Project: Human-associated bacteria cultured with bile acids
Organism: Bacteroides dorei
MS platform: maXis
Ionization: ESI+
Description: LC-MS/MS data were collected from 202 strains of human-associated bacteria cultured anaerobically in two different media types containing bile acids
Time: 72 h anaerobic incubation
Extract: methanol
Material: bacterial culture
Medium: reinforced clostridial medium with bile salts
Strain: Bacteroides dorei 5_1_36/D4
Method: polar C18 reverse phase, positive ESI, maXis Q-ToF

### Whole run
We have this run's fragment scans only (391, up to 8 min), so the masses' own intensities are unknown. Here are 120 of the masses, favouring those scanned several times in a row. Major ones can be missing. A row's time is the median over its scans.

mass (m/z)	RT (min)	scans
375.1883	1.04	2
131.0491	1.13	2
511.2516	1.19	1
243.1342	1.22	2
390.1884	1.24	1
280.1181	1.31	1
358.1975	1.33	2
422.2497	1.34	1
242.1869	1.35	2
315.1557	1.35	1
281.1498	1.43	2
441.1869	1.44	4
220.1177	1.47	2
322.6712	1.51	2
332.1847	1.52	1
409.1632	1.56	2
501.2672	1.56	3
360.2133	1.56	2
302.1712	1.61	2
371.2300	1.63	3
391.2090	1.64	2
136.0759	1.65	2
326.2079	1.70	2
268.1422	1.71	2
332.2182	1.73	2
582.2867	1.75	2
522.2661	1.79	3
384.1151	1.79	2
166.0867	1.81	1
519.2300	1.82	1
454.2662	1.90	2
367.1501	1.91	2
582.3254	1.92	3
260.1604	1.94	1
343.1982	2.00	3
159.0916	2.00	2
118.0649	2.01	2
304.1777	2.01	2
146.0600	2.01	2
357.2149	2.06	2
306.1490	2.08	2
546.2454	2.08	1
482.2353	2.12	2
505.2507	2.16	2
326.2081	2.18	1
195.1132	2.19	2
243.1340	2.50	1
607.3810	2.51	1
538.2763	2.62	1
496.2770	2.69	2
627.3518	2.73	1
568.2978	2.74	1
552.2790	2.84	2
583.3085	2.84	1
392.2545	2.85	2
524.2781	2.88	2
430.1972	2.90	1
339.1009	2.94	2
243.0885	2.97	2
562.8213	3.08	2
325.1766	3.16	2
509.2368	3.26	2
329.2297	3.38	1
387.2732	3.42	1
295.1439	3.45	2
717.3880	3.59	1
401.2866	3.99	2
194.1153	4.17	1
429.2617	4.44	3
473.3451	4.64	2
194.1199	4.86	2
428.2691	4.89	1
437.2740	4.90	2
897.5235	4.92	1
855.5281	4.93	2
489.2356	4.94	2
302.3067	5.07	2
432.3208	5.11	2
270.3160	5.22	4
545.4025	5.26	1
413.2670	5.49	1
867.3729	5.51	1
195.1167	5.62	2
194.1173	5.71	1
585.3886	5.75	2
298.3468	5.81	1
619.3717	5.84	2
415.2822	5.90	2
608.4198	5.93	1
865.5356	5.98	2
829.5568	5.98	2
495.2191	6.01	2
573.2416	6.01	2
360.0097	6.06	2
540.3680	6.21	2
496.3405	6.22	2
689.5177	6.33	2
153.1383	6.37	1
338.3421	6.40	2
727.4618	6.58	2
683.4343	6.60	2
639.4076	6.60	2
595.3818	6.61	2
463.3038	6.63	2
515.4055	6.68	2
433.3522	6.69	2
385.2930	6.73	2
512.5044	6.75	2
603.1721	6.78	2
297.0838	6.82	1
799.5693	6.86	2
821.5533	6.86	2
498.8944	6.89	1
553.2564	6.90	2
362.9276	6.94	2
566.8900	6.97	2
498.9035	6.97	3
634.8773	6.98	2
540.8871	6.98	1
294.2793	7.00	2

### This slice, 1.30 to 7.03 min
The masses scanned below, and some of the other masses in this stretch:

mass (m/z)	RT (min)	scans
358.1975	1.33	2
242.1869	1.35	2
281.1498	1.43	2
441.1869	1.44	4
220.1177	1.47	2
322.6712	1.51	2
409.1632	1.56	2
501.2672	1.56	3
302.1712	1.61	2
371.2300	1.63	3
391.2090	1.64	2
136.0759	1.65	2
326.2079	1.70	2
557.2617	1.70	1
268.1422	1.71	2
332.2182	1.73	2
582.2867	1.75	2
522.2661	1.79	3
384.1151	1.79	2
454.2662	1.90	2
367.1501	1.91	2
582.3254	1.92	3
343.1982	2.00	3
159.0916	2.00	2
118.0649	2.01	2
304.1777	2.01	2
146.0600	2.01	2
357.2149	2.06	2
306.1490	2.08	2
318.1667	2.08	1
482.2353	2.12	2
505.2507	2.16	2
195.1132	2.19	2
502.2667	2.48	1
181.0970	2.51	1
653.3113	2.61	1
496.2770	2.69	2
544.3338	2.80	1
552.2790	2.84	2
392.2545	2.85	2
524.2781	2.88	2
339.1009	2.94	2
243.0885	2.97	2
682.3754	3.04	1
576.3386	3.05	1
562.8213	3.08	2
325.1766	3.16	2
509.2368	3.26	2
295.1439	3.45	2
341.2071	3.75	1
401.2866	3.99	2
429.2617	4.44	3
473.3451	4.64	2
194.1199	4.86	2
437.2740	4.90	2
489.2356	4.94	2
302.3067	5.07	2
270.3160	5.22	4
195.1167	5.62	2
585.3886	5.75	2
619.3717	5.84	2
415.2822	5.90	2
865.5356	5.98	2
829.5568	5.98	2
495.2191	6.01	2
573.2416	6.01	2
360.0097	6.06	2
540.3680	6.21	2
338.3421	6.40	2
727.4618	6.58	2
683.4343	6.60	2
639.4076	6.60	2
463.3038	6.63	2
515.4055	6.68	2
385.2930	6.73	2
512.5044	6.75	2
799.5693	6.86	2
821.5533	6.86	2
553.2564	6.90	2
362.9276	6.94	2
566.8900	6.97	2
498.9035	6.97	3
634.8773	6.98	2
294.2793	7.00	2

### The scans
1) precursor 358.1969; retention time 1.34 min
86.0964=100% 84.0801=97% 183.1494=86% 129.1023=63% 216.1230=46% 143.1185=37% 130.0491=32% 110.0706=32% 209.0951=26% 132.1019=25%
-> C16H28N3O6+; most likely C16H27N3O6 as [M+H]+. No structure assigned.
Assigned peaks: m/z 84.0801 C5H10N+; m/z 86.0964 C5H12N+; m/z 110.0706 C5H8N3+; m/z 129.1023 C6H13N2O+; m/z 130.0491 C5H8NO3+; m/z 132.1019 C6H14NO2+; m/z 143.1185 C7H15N2O+; m/z 183.1494 C10H19N2O+; m/z 216.1230 C10H18NO4+

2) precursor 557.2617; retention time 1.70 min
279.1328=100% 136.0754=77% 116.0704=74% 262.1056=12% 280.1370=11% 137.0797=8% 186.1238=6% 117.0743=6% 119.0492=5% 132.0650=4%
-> Ion formula C28H37N4O8+; adduct and structure open.
Assigned peaks: m/z 116.0704 C5H10NO2+; m/z 119.0492 C8H7O+; m/z 132.0650 C5H10NO3+; m/z 136.0754 C8H10NO+; m/z 186.1238 C8H16N3O2+; m/z 279.1328 C14H19N2O4+

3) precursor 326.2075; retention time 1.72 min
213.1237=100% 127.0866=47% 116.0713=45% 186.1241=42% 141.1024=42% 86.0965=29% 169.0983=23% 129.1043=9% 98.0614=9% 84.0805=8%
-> C16H28N3O4+; most likely C16H27N3O4 as [M+H]+. No structure assigned.
Chance of each structure for C16H27N3O4 [M+H]+: Ile-Pro-Pro, CCC(C)C(N)C(=O)N1CCCC1C(=O)N1CCCC1C(=O)O 28%; Leu-Pro-Pro, CC(C)CC(N)C(=O)N1CCCC1C(=O)N1CCCC1C(=O)O 21%; something else 51%
Assigned peaks: m/z 84.0805 C5H10N+; m/z 86.0965 C5H12N+; m/z 116.0713 C5H10NO2+; m/z 127.0866 C6H11N2O+; m/z 141.1024 C7H13N2O+; m/z 186.1241 C8H16N3O2+; m/z 213.1237 C10H17N2O3+

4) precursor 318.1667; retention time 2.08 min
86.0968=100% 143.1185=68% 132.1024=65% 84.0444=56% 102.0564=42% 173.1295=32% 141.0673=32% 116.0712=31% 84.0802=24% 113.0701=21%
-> C13H24N3O6+; most likely C13H23N3O6 as [M+H]+. No structure assigned.
Assigned peaks: m/z 84.0444 C4H6NO+; m/z 84.0802 C5H10N+; m/z 86.0968 C5H12N+; m/z 113.0701 C5H9N2O+; m/z 116.0712 C5H10NO2+; m/z 132.1024 C6H14NO2+; m/z 143.1185 C7H15N2O+

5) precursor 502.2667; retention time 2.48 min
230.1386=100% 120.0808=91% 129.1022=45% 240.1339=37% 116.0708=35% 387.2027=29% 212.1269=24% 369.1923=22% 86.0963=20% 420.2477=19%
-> C25H36N5O6+; most likely C25H35N5O6 as [M+H]+. No structure assigned. A better scan would help confirm this.
Chance of each structure for C25H35N5O6 [M+H]+: NCCCCC(NC(=O)C1CCC(=O)N1)C(=O)NC(Cc1ccccc1)C(=O)N1CCCC1C(=O)O (in silico) 16%; something else 84%
Assigned peaks: m/z 86.0963 C5H12N+; m/z 116.0708 C5H10NO2+; m/z 120.0808 C8H10N+; m/z 129.1022 C6H13N2O+; m/z 240.1339 C11H18N3O3+; m/z 369.1923 C20H25N4O3+; m/z 387.2027 C20H27N4O4+; m/z 420.2477 C22H34N3O5+ (loss of C3H2N2O)

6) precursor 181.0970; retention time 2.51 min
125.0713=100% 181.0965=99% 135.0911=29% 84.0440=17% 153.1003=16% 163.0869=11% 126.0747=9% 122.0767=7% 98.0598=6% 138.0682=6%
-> Ion formula C9H13N2O2+; adduct and structure open.
Assigned peaks: m/z 84.0440 C4H6NO+ (loss of C5H7NO); m/z 98.0598 C5H8NO+ (loss of C4H5NO); m/z 125.0713 C6H9N2O+ (loss of C3H4O); m/z 135.0911 C8H11N2+ (loss of CH2O2); m/z 163.0869 C9H11N2O+ (loss of H2O); m/z 181.0965 C9H13N2O2+ (precursor)

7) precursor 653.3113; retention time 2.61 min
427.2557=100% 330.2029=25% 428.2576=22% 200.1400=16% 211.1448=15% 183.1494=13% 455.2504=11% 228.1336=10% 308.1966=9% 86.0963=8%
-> Fragments with one fitting formula: 86.0963 C5H12N+.

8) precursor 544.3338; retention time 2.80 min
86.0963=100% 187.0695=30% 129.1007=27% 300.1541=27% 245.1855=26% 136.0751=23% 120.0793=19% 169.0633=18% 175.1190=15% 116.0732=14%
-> Fragments with one fitting formula: 86.0963 C5H12N+. Possible markers: 86.0963 (leucine or isoleucine immonium).

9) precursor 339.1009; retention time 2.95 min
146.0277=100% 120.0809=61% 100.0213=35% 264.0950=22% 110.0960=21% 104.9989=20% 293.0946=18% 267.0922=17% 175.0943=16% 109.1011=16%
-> C15H19N2O5S+; most likely C15H18N2O5S as [M+H]+. No structure assigned. A better scan would help confirm this.
Assigned peaks: m/z 100.0213 C4H6NS+; m/z 109.1011 C8H13+; m/z 110.0960 C7H12N+; m/z 120.0809 C8H10N+; m/z 146.0277 C5H8NO2S+; m/z 267.0922 C13H17NO3S+•; m/z 293.0946 C14H17N2O3S+ (loss of CH2O2)

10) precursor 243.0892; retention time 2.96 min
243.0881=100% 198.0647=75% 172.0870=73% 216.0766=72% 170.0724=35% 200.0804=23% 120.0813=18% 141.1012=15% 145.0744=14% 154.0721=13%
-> Ion formula C12H11N4O2+; adduct and structure open. A better scan would help confirm this.

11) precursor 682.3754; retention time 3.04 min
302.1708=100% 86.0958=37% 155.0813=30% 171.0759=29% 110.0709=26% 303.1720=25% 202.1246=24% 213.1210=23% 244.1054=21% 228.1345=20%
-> Fragments with one fitting formula: 171.0759 C7H11N2O3+, 110.0709 C5H8N3+, 86.0958 C5H12N+. Possible markers: 110.0709 (histidine immonium), 86.0958 (leucine or isoleucine immonium).

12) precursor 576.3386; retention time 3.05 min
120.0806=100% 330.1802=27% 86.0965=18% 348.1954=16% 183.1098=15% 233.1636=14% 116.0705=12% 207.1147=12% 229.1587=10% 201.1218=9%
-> C29H46N5O7+; most likely C29H45N5O7 as [M+H]+. No structure assigned.
Chance of each structure for C29H45N5O7 [M+H]+: CCC(C)C(NC(=O)C(CC(C)C)NC(=O)C(CO)NC(=O)C(N)Cc1ccccc1)C(=O)N1CCCC1C(=O)O (in silico) 6%; CCC(C)C(NC(=O)C(N)Cc1ccccc1)C(=O)NC(CO)C(=O)NC(C(=O)N1CCCC1C(=O)O)C(C)CC (in silico) 4%; something else 90%
Assigned peaks: m/z 86.0965 C5H12N+; m/z 116.0705 C5H10NO2+; m/z 120.0806 C8H10N+; m/z 183.1098 C4H15N4O4+; m/z 229.1587 C16H21O+; m/z 330.1802 C18H24N3O3+

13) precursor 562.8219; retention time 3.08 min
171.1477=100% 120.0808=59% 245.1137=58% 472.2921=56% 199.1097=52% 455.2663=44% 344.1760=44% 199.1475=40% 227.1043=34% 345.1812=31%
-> Fragments with one fitting formula: 120.0808 C8H10N+. Possible markers: 120.0808 (phenylalanine immonium).

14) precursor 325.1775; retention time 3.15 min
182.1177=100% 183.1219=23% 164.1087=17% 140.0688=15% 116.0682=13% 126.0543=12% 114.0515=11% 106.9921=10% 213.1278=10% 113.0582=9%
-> Best ion formula, uncertain: C16H25N2O5+. A better scan would help confirm this.
Assigned peaks: m/z 126.0543 C6H8NO2+; m/z 182.1177 C10H16NO2+; m/z 213.1278 C15H17O+

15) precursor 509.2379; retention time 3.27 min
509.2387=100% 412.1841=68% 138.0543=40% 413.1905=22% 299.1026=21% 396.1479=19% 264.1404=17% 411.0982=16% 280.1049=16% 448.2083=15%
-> Best ion formula, uncertain: C25H34N4NaO6+. Another ion of the same compound would help confirm this.
Assigned peaks: m/z 138.0543 C7H8NO2+; m/z 280.1049 C14H15N3NaO2+; m/z 412.1841 C20H27N3NaO5+ (loss of C5H7NO); m/z 413.1905 C20H28N3NaO5+•; m/z 509.2387 C25H34N4NaO6+ (precursor)

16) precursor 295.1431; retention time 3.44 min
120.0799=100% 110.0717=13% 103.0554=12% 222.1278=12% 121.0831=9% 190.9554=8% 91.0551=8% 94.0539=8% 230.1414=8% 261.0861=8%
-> C18H19N2O2+; most likely C18H18N2O2 as [M+H]+. No structure assigned. A better scan would help confirm this.
Assigned peaks: m/z 91.0551 C7H7+; m/z 120.0799 C8H10N+; m/z 222.1278 C16H16N+ (loss of C2H3NO2)

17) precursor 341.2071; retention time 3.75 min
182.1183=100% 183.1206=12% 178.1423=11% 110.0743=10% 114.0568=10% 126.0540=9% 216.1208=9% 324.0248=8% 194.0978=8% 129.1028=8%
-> Best ion formula, uncertain: C17H29N2O5+.
Assigned peaks: m/z 126.0540 C6H8NO2+; m/z 129.1028 C6H13N2O+; m/z 182.1183 C10H16NO2+

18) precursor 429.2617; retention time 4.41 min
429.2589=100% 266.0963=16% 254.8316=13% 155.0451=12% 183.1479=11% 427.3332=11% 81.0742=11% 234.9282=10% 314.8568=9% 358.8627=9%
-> Best ion formula, uncertain: C24H38NaO5+. A better scan would help confirm this.

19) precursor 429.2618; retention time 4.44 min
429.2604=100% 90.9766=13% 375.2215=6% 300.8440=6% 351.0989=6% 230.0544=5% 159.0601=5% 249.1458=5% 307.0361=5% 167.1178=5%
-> Ion formula C24H38NaO5+; adduct and structure open. A better scan would help confirm this.

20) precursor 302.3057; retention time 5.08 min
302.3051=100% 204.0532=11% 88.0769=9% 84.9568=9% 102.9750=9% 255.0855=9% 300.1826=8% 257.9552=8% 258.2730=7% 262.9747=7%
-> Best ion formula, uncertain: C18H40NO2+.

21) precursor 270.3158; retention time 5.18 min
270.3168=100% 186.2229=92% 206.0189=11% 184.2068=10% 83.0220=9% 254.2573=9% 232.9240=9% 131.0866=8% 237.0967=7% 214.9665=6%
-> Ion formula C18H40N+; adduct and structure open.

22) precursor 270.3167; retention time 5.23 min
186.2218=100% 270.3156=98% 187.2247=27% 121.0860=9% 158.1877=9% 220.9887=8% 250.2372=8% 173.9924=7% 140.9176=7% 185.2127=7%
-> Ion formula C18H40N+; adduct and structure open. A better scan would help confirm this.
Assigned peaks: m/z 186.2218 C12H28N+ (loss of C6H12); m/z 270.3156 C18H40N+ (precursor)

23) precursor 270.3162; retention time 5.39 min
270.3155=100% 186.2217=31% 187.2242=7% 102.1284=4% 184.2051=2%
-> Ion formula C18H40N+; adduct and structure open. A better scan would help confirm this.
Assigned peaks: m/z 102.1284 C6H16N+; m/z 184.2051 C12H26N+ (loss of C6H14); m/z 186.2217 C12H28N+ (loss of C6H12); m/z 270.3155 C18H40N+ (precursor)

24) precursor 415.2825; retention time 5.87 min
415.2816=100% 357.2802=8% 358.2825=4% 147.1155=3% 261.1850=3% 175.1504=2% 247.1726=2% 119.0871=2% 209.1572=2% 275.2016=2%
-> Likely Deoxycholic acid, CC(CCC(=O)O)C1CCC2C3CCC4CC(O)CCC4(C)C3CC(O)C12C or a close isomer (C24H40O4, [M+Na]+).
Chance of each structure for C24H40O4 [M+Na]+: Deoxycholic acid, CC(CCC(=O)O)C1CCC2C3CCC4CC(O)CCC4(C)C3CC(O)C12C 10%; 1beta,3alpha-Dihydroxy-5beta-cholan-24-oic Acid, CC(CCC(=O)O)C1CCC2C3CCC4CC(O)CC(O)C4(C)C3CCC12C 4%; CC(CCC(=O)O)C1CCC2C3CCC4CC(O)CCC4(CO)C3CCC12C 4%; Hyodeoxycholic acid, CC(CCC(=O)O)C1CCC2C3CC(O)C4CC(O)CCC4(C)C3CCC12C 3%; something else 79%
Assigned peaks: m/z 261.1850 C17H25O2+; m/z 275.2016 C18H27O2+; m/z 357.2802 C24H37O2+; m/z 415.2816 C24H40NaO4+ (precursor)

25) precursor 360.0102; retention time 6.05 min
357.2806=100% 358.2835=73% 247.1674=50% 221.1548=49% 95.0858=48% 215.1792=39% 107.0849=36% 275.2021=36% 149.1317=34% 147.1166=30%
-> Fragments with one fitting formula: 149.1317 C11H17+, 147.1166 C11H15+, 107.0849 C8H11+, 95.0858 C7H11+.

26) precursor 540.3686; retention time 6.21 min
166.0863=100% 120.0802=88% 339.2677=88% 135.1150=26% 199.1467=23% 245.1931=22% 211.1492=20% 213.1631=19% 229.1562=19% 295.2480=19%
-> Likely Phe-DCA, CC(CCC(=O)NC(Cc1ccccc1)C(=O)O)C1CCC2C3CCC4CC(O)CCC4(C)C3CC(O)C12C or a close isomer (C33H49NO5, [M+H]+).

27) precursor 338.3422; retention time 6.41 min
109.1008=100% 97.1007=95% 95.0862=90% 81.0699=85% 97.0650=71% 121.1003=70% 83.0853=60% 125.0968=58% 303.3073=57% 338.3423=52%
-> C22H44NO+; most likely C22H43NO as [M+H]+. No structure assigned.
Assigned peaks: m/z 81.0699 C6H9+; m/z 83.0853 C6H11+; m/z 95.0862 C7H11+; m/z 97.0650 C6H9O+; m/z 97.1007 C7H13+; m/z 109.1008 C8H13+; m/z 121.1003 C9H13+; m/z 125.0968 C8H13O+; m/z 338.3423 C22H44NO+ (precursor)

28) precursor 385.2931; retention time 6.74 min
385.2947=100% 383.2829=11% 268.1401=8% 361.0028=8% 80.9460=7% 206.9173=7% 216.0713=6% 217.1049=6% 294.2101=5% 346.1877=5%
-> Reads as siloxane background ion. A better scan would help confirm this.

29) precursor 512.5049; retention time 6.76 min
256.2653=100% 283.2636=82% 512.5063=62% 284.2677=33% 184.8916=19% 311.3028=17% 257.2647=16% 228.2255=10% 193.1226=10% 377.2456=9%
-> Best ion formula, uncertain: C32H66NO3+.

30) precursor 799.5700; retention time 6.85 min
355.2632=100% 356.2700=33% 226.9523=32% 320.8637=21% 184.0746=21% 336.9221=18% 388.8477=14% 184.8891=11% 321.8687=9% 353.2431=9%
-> Best ion formula, uncertain: C48H79O9+. A better scan would help confirm this.
Chance of each structure for C48H78O9 [M+H]+: CC(CCC(=O)OC1CCC2(C)C(C1)CC(O)C1C2CC(O)C2(C)C(C(C)CCC(=O)O)CCC12)C1CCC2C3C(O)CC4CC(O)CCC4(C)C3CC(O)C12C 14%; something else 86%
Assigned peaks: m/z 355.2632 C24H35O2+; m/z 356.2700 C24H36O2+•

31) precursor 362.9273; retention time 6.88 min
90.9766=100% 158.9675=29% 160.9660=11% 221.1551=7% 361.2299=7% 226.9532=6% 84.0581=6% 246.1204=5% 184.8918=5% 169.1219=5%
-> Reads as salt cluster ion.

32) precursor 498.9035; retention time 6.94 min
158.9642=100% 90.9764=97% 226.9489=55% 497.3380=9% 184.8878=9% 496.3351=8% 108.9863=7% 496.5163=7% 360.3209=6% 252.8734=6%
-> Reads as salt cluster ion.

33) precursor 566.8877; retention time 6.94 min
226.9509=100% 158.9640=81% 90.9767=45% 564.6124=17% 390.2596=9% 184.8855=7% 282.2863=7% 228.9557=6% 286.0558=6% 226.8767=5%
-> Reads as salt cluster ion.

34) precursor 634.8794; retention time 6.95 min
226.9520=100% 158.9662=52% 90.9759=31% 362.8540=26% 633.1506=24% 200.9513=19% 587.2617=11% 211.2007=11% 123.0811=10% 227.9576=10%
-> Reads as salt cluster ion. A better scan would help confirm this.

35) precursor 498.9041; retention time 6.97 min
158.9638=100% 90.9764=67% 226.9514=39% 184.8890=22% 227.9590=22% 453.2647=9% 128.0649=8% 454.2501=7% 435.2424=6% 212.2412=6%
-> Reads as salt cluster ion.

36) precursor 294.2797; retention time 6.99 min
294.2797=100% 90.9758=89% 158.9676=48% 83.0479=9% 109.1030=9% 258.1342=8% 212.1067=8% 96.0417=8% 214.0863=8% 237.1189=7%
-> Ion formula C19H36NO+; adduct and structure open. A better scan would help confirm this. Much of the strong signal is not assigned to this ion.

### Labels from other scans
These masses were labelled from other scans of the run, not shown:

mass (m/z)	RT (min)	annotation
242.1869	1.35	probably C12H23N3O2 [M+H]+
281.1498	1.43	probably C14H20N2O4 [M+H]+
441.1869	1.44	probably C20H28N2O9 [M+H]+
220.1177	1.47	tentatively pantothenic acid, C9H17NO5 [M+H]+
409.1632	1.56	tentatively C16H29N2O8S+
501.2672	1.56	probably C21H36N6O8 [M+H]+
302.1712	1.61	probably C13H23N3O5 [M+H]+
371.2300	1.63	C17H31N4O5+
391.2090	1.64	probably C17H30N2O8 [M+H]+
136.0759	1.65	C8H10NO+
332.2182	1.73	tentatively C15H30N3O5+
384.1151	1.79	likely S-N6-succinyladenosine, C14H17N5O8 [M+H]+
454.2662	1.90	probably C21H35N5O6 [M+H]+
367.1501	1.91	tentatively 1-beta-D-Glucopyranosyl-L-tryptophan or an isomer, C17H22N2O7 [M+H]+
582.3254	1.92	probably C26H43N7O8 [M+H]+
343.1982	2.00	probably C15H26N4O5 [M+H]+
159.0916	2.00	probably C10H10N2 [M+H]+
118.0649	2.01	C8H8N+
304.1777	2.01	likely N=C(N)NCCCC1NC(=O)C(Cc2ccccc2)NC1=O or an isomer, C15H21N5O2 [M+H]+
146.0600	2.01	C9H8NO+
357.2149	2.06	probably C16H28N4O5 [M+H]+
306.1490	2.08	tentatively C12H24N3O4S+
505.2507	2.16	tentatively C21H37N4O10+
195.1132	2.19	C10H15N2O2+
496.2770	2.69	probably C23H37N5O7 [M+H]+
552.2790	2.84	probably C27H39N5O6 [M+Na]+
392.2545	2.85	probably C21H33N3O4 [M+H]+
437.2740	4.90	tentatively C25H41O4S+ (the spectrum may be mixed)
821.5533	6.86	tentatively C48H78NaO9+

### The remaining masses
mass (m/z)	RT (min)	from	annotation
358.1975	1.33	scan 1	probably C16H27N3O6 [M+H]+
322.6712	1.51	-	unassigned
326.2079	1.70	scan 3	probably C16H27N3O4 [M+H]+
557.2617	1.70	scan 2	C28H37N4O8+
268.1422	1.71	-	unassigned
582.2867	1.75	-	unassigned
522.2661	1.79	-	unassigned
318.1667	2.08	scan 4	probably C13H23N3O6 [M+H]+
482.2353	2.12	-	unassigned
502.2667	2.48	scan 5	probably C25H35N5O6 [M+H]+
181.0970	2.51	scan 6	C9H13N2O2+
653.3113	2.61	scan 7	unassigned
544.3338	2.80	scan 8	unassigned
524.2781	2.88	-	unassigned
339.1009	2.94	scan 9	probably C15H18N2O5S [M+H]+
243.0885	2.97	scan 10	probably C12H11N4O2+
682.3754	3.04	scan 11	unassigned
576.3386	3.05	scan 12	probably C29H45N5O7 [M+H]+
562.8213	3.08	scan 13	unassigned
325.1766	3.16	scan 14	tentatively C16H25N2O5+
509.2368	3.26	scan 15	tentatively C25H34N4NaO6+
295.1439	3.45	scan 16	probably C18H18N2O2 [M+H]+
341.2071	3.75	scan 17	tentatively C17H29N2O5+
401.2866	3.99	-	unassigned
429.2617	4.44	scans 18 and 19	tentatively C24H38NaO5+
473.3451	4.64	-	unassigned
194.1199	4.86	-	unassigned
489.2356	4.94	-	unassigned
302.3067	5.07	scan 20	tentatively C18H40NO2+
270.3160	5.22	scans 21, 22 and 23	probably C18H40N+
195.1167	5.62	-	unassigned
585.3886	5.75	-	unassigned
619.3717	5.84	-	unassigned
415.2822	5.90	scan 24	likely Deoxycholic acid or an isomer, C24H40O4 [M+Na]+
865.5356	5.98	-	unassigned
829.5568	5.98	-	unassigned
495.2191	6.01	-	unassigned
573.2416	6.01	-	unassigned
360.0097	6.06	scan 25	unassigned
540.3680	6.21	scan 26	likely Phe-DCA or an isomer, C33H49NO5 [M+H]+
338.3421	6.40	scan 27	probably C22H43NO [M+H]+
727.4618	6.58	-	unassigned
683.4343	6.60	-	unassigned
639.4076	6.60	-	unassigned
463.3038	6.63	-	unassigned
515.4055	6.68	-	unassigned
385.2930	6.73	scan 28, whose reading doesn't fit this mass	unassigned
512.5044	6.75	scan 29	tentatively C32H66NO3+
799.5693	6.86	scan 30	tentatively C48H79O9+
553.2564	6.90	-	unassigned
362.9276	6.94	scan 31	probably a salt cluster ion
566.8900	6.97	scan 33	probably a salt cluster ion
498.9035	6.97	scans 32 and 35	probably a salt cluster ion
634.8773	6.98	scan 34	probably a salt cluster ion
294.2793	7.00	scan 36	probably C19H36NO+ (the spectrum may be mixed)